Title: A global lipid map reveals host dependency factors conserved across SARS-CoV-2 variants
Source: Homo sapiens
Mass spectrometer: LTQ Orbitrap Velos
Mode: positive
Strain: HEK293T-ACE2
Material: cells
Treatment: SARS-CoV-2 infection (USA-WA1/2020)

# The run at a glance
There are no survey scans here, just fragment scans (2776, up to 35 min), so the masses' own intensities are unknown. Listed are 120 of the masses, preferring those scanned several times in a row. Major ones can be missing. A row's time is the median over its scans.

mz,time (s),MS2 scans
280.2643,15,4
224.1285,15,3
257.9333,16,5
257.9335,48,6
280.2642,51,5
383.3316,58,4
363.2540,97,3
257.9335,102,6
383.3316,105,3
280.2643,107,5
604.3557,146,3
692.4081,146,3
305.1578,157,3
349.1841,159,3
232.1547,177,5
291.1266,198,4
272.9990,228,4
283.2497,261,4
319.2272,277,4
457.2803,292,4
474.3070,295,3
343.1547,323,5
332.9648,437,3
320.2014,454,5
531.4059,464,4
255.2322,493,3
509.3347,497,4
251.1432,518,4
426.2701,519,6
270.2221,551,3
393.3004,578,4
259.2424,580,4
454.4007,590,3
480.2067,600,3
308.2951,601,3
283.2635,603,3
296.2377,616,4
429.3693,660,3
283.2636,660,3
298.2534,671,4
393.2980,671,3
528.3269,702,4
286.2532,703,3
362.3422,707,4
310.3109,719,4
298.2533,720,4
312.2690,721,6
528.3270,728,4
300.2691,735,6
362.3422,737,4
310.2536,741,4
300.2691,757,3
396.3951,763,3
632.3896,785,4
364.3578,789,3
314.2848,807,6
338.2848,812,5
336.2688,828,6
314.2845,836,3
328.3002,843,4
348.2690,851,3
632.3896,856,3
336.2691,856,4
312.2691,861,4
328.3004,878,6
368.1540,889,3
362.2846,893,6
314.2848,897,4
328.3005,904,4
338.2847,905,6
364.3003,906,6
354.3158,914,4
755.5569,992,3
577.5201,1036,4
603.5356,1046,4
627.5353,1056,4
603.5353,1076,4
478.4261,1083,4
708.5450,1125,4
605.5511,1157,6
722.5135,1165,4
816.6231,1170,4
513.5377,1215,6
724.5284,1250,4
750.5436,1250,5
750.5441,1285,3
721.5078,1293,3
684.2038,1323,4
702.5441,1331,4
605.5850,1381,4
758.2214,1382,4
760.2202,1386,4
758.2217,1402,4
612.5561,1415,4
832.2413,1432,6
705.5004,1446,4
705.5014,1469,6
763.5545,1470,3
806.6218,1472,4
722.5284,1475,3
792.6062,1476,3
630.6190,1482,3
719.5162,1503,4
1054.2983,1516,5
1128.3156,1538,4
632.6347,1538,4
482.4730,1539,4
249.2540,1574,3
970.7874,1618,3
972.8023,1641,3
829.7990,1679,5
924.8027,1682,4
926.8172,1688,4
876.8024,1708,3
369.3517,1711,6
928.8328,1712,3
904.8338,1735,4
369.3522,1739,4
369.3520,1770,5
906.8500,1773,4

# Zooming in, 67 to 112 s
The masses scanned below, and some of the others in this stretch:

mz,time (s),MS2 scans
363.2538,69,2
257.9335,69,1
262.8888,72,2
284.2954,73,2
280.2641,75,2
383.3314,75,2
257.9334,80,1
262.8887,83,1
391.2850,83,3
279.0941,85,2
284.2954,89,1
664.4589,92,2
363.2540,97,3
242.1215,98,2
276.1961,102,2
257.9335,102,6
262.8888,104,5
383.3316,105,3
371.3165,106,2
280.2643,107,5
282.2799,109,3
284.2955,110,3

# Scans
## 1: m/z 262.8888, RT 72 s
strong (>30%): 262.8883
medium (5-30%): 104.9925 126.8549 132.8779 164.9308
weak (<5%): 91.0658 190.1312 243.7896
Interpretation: Reads as inorganic or metal-containing ion. A better scan would help confirm this. Estimated probability 0.78.

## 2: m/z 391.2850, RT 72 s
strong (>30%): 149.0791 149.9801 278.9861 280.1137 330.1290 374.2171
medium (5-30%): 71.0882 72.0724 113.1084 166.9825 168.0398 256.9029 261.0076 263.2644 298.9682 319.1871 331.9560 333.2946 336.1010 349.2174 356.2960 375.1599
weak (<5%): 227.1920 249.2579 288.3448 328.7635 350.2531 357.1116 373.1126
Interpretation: Best ion formula, uncertain: C24H39O4+. A better scan would help confirm this. Some main peaks are unassigned, so the spectrum may be mixed.

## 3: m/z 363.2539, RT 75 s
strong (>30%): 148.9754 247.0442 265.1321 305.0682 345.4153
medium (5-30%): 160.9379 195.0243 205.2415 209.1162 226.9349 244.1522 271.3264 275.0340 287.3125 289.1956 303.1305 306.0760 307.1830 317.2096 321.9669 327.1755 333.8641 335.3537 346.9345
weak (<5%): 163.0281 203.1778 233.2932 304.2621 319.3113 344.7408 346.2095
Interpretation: Best ion formula, uncertain: C22H35O4+. A better scan would help confirm this. Some main peaks are unassigned, so the spectrum may be mixed.

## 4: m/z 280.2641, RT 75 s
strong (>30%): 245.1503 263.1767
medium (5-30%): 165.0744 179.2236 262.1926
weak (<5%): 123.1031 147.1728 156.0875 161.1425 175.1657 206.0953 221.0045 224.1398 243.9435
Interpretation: The ion is C18H34NO+. A better scan would help confirm this. Some main peaks are unassigned, so the spectrum may be mixed.

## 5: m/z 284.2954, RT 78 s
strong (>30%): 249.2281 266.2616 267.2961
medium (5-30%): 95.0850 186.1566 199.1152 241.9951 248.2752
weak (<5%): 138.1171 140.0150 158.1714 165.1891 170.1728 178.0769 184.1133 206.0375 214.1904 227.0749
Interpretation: Best ion formula, uncertain: C18H38NO+. Some main peaks are unassigned, so the spectrum may be mixed.

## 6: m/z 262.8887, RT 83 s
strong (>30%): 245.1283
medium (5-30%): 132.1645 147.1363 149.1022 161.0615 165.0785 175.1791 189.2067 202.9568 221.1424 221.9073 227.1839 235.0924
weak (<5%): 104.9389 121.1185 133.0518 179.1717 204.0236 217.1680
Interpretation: Reads as inorganic or metal-containing ion. A better scan would help confirm this. Estimated probability 0.78.

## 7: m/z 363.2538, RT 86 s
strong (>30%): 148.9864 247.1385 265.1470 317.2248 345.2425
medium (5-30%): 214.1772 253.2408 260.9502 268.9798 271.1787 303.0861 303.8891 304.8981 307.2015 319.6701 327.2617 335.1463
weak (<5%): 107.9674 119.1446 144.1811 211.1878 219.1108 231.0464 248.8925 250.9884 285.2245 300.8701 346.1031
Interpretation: Best ion formula, uncertain: C22H35O4+. A better scan would help confirm this. Some main peaks are unassigned, so the spectrum may be mixed.

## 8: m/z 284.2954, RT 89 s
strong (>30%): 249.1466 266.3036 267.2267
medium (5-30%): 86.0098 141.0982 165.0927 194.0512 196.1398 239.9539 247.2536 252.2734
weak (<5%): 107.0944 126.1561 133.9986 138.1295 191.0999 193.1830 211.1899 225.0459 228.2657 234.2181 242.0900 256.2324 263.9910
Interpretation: Best ion formula, uncertain: C18H38NO+. Some main peaks are unassigned, so the spectrum may be mixed.

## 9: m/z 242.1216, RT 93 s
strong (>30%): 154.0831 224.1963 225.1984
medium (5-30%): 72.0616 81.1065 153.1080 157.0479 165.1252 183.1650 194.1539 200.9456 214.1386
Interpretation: Best ion formula, uncertain: C12H20NO2S+. A better scan would help confirm this. Some main peaks are unassigned, so the spectrum may be mixed.

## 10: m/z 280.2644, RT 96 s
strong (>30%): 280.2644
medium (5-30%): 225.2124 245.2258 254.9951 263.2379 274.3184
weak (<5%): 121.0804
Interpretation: Best ion formula, uncertain: C18H34NO+.

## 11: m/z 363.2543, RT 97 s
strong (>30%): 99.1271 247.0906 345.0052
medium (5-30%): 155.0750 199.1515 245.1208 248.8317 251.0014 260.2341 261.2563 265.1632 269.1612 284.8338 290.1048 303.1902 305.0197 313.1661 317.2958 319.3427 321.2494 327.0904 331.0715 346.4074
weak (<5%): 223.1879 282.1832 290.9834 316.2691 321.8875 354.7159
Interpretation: Best ion formula, uncertain: C22H35O4+. A better scan would help confirm this. Some main peaks are unassigned, so the spectrum may be mixed.

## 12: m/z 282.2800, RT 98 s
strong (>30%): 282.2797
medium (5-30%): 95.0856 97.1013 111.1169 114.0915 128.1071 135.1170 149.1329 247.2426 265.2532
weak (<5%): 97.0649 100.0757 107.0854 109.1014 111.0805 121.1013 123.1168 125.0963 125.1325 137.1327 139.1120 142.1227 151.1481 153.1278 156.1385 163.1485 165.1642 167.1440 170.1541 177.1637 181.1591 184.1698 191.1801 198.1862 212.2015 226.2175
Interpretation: Tentatively the lipid FA 18:1 amide (C18H35NO, [M+H]+). Estimated probability 0.61.
Peak assignments: 95.0856: C7H11+ (C11H25NO lost) | 97.0649: C6H9O+ (C12H27N lost) | 97.1013: C7H13+ (C11H23NO lost) | 100.0757: C5H10NO+ (C13H26 lost) | 107.0854: C8H11+ | 109.1014: C8H13+ (C10H23NO lost) | 111.0805: C7H11O+ (C11H25N lost) | 111.1169: C8H15+ (C10H21NO lost) | 114.0915: C6H12NO+ (C12H24 lost) | 121.1013: C9H13+ | 123.1168: C9H15+ (C9H21NO lost) | 125.0963: C8H13O+ (C10H23N lost) | 125.1325: C9H17+ (C9H19NO lost) | 128.1071: C7H14NO+ (C11H22 lost) | 135.1170: C10H15+ | 137.1327: C10H17+ (C8H19NO lost) | 139.1120: C9H15O+ (C9H21N lost) | 142.1227: C8H16NO+ (C10H20 lost) | 149.1329: C11H17+ | 151.1481: C11H19+ (C7H17NO lost) | 153.1278: C10H17O+ (C8H19N lost) | 156.1385: C9H18NO+ (C9H18 lost) | 165.1642: C12H21+ (C6H15NO lost) | 167.1440: C11H19O+ (C7H17N lost) | 170.1541: C10H20NO+ (C8H16 lost) | 181.1591: C12H21O+ (C6H15N lost) | 184.1698: C11H22NO+ (C7H14 lost) | 198.1862: C12H24NO+ (C6H12 lost) | 212.2015: C13H26NO+ (C5H10 lost) | 226.2175: C14H28NO+ (C4H8 lost) | 247.2426: C18H31+ (H2O + NH3 lost) | 265.2532: C18H33O+ (NH3 lost) | 282.2797: precursor

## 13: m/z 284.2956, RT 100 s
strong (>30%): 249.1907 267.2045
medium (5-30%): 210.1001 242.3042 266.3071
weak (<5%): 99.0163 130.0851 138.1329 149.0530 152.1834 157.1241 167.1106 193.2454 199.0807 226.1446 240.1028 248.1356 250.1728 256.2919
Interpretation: Best ion formula, uncertain: C18H38NO+. A better scan would help confirm this. Some main peaks are unassigned, so the spectrum may be mixed.

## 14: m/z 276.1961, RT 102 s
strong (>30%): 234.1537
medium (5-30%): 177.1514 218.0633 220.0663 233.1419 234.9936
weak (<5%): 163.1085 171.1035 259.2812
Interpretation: Best ion formula, uncertain: C17H26NO2+. Some main peaks are unassigned, so the spectrum may be mixed.

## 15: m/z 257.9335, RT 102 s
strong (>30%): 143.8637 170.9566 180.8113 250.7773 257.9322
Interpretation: Reads as inorganic or metal-containing ion. Estimated probability 0.65.

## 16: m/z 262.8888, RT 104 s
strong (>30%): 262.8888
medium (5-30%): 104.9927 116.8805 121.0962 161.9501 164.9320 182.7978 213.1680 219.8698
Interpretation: Reads as inorganic or metal-containing ion. Estimated probability 0.65.

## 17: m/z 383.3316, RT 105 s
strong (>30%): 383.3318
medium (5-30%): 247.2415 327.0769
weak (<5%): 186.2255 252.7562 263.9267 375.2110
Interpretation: Best ion formula, uncertain: C27H43O+. A better scan would help confirm this.

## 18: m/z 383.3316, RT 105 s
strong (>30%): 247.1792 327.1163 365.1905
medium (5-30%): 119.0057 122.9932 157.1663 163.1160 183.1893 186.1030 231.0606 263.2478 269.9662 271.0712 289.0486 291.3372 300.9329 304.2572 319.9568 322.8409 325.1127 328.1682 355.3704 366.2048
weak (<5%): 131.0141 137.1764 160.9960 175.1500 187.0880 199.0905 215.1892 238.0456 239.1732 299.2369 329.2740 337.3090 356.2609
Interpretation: Best ion formula, uncertain: C27H43O+. A better scan would help confirm this. Some main peaks are unassigned, so the spectrum may be mixed.

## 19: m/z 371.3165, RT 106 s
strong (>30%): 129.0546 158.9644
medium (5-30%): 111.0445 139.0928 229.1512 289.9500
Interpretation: By mass alone: 129.0546 C6H9O3+, 111.0445 C6H7O2+. No confident formula. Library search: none.

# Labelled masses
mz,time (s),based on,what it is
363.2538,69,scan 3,tentatively C22H35O4+ (the spectrum may be mixed)
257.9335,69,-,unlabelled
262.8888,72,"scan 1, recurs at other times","probably an inorganic or metal-containing ion (perhaps background, or a peak's tail)"
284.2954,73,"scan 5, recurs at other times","tentatively C18H38NO+ (the spectrum may be mixed) (perhaps background, or a peak's tail)"
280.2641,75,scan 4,probably C18H34NO+ (the spectrum may be mixed)
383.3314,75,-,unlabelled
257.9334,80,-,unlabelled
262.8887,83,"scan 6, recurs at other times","probably an inorganic or metal-containing ion (perhaps background, or a peak's tail)"
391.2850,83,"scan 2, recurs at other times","tentatively C24H39O4+ (the spectrum may be mixed) (perhaps background, or a peak's tail)"
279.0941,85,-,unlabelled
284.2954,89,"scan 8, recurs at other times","tentatively C18H38NO+ (the spectrum may be mixed) (perhaps background, or a peak's tail)"
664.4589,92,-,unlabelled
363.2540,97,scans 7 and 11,tentatively C22H35O4+ (the spectrum may be mixed)
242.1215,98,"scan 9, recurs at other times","tentatively C12H20NO2S+ (the spectrum may be mixed) (perhaps background, or a peak's tail)"
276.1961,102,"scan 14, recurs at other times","tentatively C17H26NO2+ (the spectrum may be mixed) (perhaps background, or a peak's tail)"
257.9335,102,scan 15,probably an inorganic or metal-containing ion
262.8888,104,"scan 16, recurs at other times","probably an inorganic or metal-containing ion (perhaps background, or a peak's tail)"
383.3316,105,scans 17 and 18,tentatively C27H43O+
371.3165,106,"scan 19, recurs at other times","unlabelled (perhaps background, or a peak's tail)"
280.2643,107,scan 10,tentatively C18H34NO+
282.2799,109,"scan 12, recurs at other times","tentatively FA 18:1 amide, C18H35NO [M+H]+, usually a lab contaminant (perhaps background, or a peak's tail)"
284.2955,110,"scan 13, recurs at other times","tentatively C18H38NO+ (the spectrum may be mixed) (perhaps background, or a peak's tail)"